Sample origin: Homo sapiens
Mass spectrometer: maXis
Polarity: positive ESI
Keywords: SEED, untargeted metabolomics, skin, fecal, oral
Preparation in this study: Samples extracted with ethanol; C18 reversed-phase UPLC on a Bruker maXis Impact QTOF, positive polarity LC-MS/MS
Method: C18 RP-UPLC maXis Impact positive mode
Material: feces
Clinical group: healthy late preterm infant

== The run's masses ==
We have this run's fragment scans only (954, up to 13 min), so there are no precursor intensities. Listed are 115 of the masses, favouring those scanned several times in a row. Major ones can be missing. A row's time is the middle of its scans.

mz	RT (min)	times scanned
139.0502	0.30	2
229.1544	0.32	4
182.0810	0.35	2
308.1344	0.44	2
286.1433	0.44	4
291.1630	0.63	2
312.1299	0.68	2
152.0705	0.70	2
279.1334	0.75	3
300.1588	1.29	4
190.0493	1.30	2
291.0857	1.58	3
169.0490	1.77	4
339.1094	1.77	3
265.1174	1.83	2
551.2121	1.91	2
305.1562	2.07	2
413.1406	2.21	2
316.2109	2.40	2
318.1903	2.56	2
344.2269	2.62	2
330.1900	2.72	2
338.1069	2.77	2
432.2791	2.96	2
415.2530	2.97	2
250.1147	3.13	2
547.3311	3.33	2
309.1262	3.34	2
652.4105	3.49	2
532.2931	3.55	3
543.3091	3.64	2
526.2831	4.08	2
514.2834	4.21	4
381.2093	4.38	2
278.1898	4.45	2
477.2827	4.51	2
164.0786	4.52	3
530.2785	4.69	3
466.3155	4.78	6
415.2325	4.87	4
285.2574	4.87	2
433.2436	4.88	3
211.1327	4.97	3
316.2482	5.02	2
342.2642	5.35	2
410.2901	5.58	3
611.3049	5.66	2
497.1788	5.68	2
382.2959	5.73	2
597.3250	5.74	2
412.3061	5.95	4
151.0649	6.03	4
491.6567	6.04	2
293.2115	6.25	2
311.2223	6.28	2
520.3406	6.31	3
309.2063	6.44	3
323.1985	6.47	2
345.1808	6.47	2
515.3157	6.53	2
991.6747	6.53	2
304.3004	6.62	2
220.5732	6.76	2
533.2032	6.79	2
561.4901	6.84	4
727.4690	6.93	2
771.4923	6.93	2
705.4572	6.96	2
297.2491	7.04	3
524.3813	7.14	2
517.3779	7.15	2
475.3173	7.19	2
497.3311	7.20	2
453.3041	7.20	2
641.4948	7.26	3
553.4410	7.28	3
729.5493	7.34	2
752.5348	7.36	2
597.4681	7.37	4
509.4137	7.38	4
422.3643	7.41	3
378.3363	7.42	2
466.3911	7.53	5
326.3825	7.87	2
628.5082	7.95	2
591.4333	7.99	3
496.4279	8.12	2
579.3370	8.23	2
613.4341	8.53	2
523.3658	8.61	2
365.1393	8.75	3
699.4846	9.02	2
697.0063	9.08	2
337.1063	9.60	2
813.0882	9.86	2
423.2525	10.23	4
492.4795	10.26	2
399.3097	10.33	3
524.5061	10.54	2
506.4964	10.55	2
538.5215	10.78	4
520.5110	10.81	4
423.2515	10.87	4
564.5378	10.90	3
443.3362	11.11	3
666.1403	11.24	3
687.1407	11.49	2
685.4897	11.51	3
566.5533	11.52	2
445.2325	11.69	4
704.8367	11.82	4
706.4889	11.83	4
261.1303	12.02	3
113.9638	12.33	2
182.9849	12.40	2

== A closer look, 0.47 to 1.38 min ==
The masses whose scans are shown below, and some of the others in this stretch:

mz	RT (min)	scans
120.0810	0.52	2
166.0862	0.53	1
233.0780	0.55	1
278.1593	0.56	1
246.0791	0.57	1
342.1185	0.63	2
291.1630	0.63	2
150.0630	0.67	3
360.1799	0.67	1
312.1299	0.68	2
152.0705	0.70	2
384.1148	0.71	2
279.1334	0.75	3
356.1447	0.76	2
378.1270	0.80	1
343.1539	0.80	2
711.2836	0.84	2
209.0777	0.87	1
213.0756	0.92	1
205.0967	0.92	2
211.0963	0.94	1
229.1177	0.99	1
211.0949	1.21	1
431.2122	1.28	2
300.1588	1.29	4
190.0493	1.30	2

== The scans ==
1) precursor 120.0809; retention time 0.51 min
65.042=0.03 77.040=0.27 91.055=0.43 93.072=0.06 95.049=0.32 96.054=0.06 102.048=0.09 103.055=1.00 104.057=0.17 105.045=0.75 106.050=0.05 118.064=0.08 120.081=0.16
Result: Assigned ions: 103.055 C8H7+, 91.055 C7H7+, 77.040 C6H5+. Ion formula C8H10N+; adduct and structure open. May be an in-source fragment. Estimated probability 1.00.

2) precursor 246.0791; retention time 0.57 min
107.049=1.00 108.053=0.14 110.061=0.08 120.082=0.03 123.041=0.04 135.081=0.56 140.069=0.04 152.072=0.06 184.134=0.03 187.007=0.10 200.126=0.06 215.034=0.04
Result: Assigned ions: 187.007 C7H7O4S+, 135.081 C9H11O+, 107.049 C7H7O+. Ion formula C10H16NO4S+; adduct and structure open. Estimated probability 0.95.

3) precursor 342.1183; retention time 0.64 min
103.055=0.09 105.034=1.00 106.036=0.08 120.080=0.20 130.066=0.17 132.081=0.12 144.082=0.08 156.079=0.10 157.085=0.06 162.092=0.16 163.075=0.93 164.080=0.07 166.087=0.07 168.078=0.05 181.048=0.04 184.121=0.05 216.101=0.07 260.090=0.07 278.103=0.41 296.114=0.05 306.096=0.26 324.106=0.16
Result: Assigned product ions: 278.103 C14H16NO5+, 163.075 C10H11O2+, 105.034 C7H5O+. C15H20NO8+; most likely C15H19NO8 as [M+H]+. No structure assigned. Estimated probability 0.78.
Ranked candidates for C15H19NO8 [M+H]+: 13% O=C(O)C(Cc1ccccc1)NC(=O)C1OC(O)C(O)C(O)C1O (in silico); 5% O=C(O)C(Cc1ccccc1)NCC(=O)C(O)C(O)C(O)C(=O)O; 3% O=CC(O)C(O)C(O)C(O)C(=O)NC(Cc1ccccc1)C(=O)O (in silico); 79% other

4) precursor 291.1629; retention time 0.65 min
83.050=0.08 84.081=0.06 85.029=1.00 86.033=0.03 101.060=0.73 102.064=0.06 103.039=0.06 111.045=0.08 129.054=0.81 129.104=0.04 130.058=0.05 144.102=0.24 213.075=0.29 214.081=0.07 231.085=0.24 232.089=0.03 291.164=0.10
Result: Fragments with one fitting formula: 103.039 C4H7O3+, 85.029 C4H5O2+, 84.081 C5H10N+, 83.050 C5H7O+. No confident formula. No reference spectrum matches.

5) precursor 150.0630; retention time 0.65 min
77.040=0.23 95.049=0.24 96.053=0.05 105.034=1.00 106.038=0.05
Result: Ion formula C9H9O2+; adduct and structure open. What was isolated is the M+1 isotope of that ion. Estimated probability 0.96.

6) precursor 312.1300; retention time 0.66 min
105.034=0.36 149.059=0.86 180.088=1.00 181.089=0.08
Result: Neutral losses: C5H8O4 to 180.088. Assigned ions: 149.059 C9H9O2+, 105.034 C7H5O+. Tentatively N2,N2-Dimethylguanosine, CN(C)c1nc2c(ncn2C2OC(CO)C(O)C2O)c(=O)[nH]1 (C12H17N5O5, [M+H]+). Estimated probability 0.68.
Ranked candidates for C12H17N5O5 [M+H]+: 68% N2,N2-Dimethylguanosine, CN(C)c1nc2c(ncn2C2OC(CO)C(O)C2O)c(=O)[nH]1; 32% other

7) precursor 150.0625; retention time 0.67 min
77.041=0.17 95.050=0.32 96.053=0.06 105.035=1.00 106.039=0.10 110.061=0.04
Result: Tentative composition C9H9O2+. What was isolated is the M+1 isotope of that ion.

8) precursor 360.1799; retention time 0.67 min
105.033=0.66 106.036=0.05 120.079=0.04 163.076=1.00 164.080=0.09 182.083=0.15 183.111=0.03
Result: Fragments: 182.083 C9H12NO3+, 163.076 C10H11O2+, 105.033 C7H5O+. Tentatively Di(propylene glycol) dibenzoate, CC(COCC(C)OC(=O)c1ccccc1)OC(=O)c1ccccc1 (C20H22O5, [M+NH4]+). Estimated probability 0.62.
Ranked candidates for C20H22O5 [M+NH4]+: 62% Di(propylene glycol) dibenzoate, CC(COCC(C)OC(=O)c1ccccc1)OC(=O)c1ccccc1; 14% 2-(2-benzoyloxypropoxy)propyl benzoate, CC(COC(=O)c1ccccc1)OCC(C)OC(=O)c1ccccc1; 6% 2-(1-benzoyloxypropan-2-yloxy)propyl benzoate, CC(COC(=O)c1ccccc1)OC(C)COC(=O)c1ccccc1; 4% 3-(3-benzoyloxypropoxy)propyl benzoate, O=C(OCCCOCCCOC(=O)c1ccccc1)c1ccccc1; 14% other

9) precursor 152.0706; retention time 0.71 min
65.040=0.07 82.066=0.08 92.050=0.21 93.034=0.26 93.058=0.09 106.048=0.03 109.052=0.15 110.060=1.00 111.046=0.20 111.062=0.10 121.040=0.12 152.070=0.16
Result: Assigned product ions: 110.060 C6H8NO+, 93.034 C6H5O+. Best structure, with high confidence: Acetaminophen, CC(=O)Nc1ccc(O)cc1 (C8H9NO2, [M+H]+). Estimated probability 0.95.
Ranked candidates for C8H9NO2 [M+H]+: 95% Acetaminophen, CC(=O)Nc1ccc(O)cc1; 5% other

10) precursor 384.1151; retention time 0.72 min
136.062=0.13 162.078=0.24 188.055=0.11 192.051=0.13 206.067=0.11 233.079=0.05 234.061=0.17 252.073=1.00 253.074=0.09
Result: Diagnostic: 136.062 protonated adenine. C14H17N5O8, seen as [M+H]+. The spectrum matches S-N6-succinyladenosine, O=C(O)CC(Nc1ncnc2c1ncn2C1OC(CO)C(O)C1O)C(=O)O (MSI level 2). No standard was run, so an isomer is possible.

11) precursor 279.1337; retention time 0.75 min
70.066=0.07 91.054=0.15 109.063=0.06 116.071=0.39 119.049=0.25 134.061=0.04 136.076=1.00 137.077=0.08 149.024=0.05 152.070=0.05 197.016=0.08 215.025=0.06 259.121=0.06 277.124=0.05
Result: Fragments: 136.076 C8H10NO+, 119.049 C8H7O+, 116.071 C5H10NO2+. Formula C14H18N2O4, ion [M+H]+. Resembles tyrosyl-proline (c1cc(O)ccc1CC(N)C(=O)N1CCCC1C(=O)O) but not peak for peak; possibly an isomer.

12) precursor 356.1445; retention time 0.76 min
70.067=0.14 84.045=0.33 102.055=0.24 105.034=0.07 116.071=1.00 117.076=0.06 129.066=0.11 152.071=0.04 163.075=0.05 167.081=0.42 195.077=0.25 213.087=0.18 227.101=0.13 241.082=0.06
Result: Neutral losses: C5H7NO3 to 227.101. Fragment formulas: 167.081 C8H11N2O2+, 116.071 C5H10NO2+, 84.045 C4H6NO+. C15H22N3O7+; most likely C15H21N3O7 as [M+H]+. No structure assigned. Estimated probability 0.71.
Ranked candidates: 18% Glu-Glu-Pro, NC(CCC(=O)O)C(=O)NC(CCC(=O)O)C(=O)N1CCCC1C(=O)O as [M+H-H2O]+; 13% O=C(O)CCC(NC(=O)C1CCC(=O)N1)C(=O)N1CCCC1C(=O)O as [M+H]+ (in silico); 69% other

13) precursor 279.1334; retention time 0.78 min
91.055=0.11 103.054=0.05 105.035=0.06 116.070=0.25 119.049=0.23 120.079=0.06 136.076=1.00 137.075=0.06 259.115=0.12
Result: Peaks explained: 136.076 C8H10NO+, 119.049 C8H7O+, 116.070 C5H10NO2+, 105.035 C7H5O+, 103.054 C8H7+, 91.055 C7H7+. [M+H]+ of C14H18N2O4: tyrosyl-proline, NC(Cc1ccc(O)cc1)C(=O)N1CCCC1C(=O)O, or an isomer much like it. Estimated probability 0.94.

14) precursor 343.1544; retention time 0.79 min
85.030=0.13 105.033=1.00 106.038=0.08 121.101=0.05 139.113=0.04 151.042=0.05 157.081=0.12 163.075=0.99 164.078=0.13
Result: Tentatively Di(propylene glycol) dibenzoate, CC(COCC(C)OC(=O)c1ccccc1)OC(=O)c1ccccc1 (C20H22O5, [M+H]+). Estimated probability 0.59.
Ranked candidates for C20H22O5 [M+H]+: 59% Di(propylene glycol) dibenzoate, CC(COCC(C)OC(=O)c1ccccc1)OC(=O)c1ccccc1; 11% 2-(2-benzoyloxypropoxy)propyl benzoate, CC(COC(=O)c1ccccc1)OCC(C)OC(=O)c1ccccc1; 10% 3-(3-benzoyloxypropoxy)propyl benzoate, O=C(OCCCOCCCOC(=O)c1ccccc1)c1ccccc1; 9% 2-(1-benzoyloxypropan-2-yloxy)propyl benzoate, CC(COC(=O)c1ccccc1)OC(C)COC(=O)c1ccccc1; 11% other

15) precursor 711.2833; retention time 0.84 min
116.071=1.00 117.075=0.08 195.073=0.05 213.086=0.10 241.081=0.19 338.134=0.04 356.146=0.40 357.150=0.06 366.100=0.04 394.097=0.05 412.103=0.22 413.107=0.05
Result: Appears at about the same time as scan 12, and together they fit one molecule, C15H21N3O7, as [M+H]+ there and [2M+H]+ here. That would make the ion C30H43N6O14+.
Ranked candidates for C15H21N3O7 [2M+H]+: 15% O=C(O)CCC(NC(=O)C1CCC(=O)N1)C(=O)N1CCCC1C(=O)O (in silico); 85% other

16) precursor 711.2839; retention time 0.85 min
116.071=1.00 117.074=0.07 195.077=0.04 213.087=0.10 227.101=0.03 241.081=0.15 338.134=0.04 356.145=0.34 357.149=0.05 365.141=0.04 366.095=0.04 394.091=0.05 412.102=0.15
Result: Comes out with scan 12, and the two masses fit one molecule, C15H21N3O7, as [M+H]+ there and [2M+H]+ here. So this ion is probably C30H43N6O14+.
Ranked candidates for C15H21N3O7 [2M+H]+: 18% O=C(O)CCC(NC(=O)C1CCC(=O)N1)C(=O)N1CCCC1C(=O)O (in silico); 82% other

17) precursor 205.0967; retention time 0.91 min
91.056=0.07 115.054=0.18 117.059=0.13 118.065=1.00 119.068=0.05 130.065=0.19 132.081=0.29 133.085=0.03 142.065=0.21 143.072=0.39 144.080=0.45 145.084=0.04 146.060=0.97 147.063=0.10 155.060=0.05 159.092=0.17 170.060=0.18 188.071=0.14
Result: The precursor loses C2H5NO2 (glycine) to 130.065. Diagnostic: 130.065 indolylmethyl (quinolinium). Level 2: Tryptophan | C11H12N2O2 | [M+H]+ | NC(Cc1c[nH]c2ccccc12)C(=O)O

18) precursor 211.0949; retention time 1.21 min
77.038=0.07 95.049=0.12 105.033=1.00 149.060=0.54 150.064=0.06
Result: Peaks explained: 149.060 C9H9O2+, 105.033 C7H5O+, 95.049 C6H7O+, 77.038 C6H5+. [M+H]+ of C11H14O4, probably 2-(2-Hydroxyethoxy)ethyl benzoate, O=C(OCCOCCO)c1ccccc1. Estimated probability 0.75.
Ranked candidates for C11H14O4 [M+H]+: 75% 2-(2-Hydroxyethoxy)ethyl benzoate, O=C(OCCOCCO)c1ccccc1; 25% other

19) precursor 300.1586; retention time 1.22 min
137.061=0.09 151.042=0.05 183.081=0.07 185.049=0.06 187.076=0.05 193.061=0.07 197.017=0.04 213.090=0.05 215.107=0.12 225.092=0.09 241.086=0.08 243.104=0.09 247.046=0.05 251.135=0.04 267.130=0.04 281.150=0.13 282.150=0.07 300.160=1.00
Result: Neutral losses: C3H9N to 241.086. Assigned product ions: 241.086 C15H13O3+, 225.092 C15H13O2+, 215.107 C14H15O2+, 183.081 C13H11O+. Ion formula C18H22NO3+; adduct and structure open.

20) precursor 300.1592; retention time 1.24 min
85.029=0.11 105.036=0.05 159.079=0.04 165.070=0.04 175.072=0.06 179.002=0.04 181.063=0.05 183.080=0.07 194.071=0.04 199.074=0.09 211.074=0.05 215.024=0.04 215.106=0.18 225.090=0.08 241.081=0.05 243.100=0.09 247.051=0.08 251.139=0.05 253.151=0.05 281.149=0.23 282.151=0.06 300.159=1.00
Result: Assigned product ions: 215.106 C14H15O2+, 199.074 C13H11O2+, 85.029 C4H5O2+. Ion formula C18H22NO3+; adduct and structure open.

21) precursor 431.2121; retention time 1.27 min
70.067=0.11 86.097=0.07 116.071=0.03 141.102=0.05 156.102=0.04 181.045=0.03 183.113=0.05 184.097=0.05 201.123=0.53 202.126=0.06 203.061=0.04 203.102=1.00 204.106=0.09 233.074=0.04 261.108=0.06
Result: C18H31N4O8+; most likely C18H30N4O8 as [M+H]+. No structure assigned. Estimated probability 0.95.
Ranked candidates for C18H30N4O8 [M+H]+: 11% CCC(C)C(NC(=O)C(N)CC(=O)O)C(=O)N1CCCC1C(=O)NC(CO)C(=O)O (in silico); 6% CC(C)CC(NC(=O)C(N)CC(=O)O)C(=O)N1CCCC1C(=O)NC(CO)C(=O)O (in silico); 83% other

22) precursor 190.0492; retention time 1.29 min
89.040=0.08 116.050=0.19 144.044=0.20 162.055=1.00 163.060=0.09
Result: Fragments: 162.055 C9H8NO2+, 144.044 C9H6NO+, 116.050 C8H6N+, 89.040 C7H5+. [M+H]+ of Kynurenic acid (C10H7NO3); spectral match. O=C(O)c1cc(=O)c2ccccc2[nH]1 Ambiguous: 1-oxo-1,2-dihydroisoquinoline-3-carboxylic acid (O=C(O)c1cc2ccccc2c(=O)[nH]1) fits too.

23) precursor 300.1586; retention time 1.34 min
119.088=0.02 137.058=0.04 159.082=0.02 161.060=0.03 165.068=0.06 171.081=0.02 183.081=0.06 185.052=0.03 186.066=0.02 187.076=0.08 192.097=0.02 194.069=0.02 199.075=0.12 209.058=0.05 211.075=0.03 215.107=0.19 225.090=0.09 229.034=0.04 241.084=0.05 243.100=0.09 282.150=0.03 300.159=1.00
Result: Assigned ions: 225.090 C15H13O2+, 215.107 C14H15O2+, 199.075 C13H11O2+. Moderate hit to Codeine, COc1ccc2c3c1OC1C(O)C=CC4C(C2)N(C)CCC341; C18H21NO3 as [M+H]+. The formula is firmer than the structure.

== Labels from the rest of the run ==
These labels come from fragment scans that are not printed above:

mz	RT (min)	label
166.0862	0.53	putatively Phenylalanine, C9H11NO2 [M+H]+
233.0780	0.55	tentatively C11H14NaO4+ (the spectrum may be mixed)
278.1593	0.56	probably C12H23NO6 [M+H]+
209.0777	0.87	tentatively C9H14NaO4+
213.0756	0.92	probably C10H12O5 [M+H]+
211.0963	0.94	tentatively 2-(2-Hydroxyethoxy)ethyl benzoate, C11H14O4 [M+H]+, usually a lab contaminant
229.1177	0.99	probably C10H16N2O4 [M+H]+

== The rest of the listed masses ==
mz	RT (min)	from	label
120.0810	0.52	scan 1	C8H10N+
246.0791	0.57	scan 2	C10H16NO4S+
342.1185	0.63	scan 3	probably C15H19NO8 [M+H]+
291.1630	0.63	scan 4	unlabelled
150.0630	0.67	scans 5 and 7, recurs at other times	perhaps an isotope peak of C9H9O2+ (perhaps background, or a peak's tail)
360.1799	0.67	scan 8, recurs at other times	tentatively Di(propylene glycol) dibenzoate, C20H22O5 [M+NH4]+, usually a lab contaminant (perhaps background, or a peak's tail)
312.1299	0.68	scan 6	tentatively N2,N2-Dimethylguanosine, C12H17N5O5 [M+H]+
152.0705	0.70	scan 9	Acetaminophen, C8H9NO2 [M+H]+
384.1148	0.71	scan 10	putatively S-N6-succinyladenosine, C14H17N5O8 [M+H]+
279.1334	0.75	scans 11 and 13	tyrosyl-proline or an isomer, C14H18N2O4 [M+H]+
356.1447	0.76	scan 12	probably C15H21N3O7 [M+H]+
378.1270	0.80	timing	probably [M+Na]+ of the molecule that gives 356.1447 (C15H21N3O7)
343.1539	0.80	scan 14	tentatively Di(propylene glycol) dibenzoate, C20H22O5 [M+H]+, usually a lab contaminant
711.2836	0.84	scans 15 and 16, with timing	probably [2M+H]+ of the molecule that gives 356.1447 (C15H21N3O7)
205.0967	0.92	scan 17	putatively Tryptophan, C11H12N2O2 [M+H]+
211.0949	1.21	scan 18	likely 2-(2-Hydroxyethoxy)ethyl benzoate, C11H14O4 [M+H]+, usually a lab contaminant
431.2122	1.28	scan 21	probably C18H30N4O8 [M+H]+
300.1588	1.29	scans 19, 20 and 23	tentatively Codeine or an isomer, C18H21NO3 [M+H]+
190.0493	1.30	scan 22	putatively Kynurenic acid or an isomer, C10H7NO3 [M+H]+

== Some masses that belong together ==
- At 0.76 min, 3 masses probably come from one molecule, C15H21N3O7: 356.1447 [M+H]+, 378.1270 [M+Na]+ and 711.2836 [2M+H]+.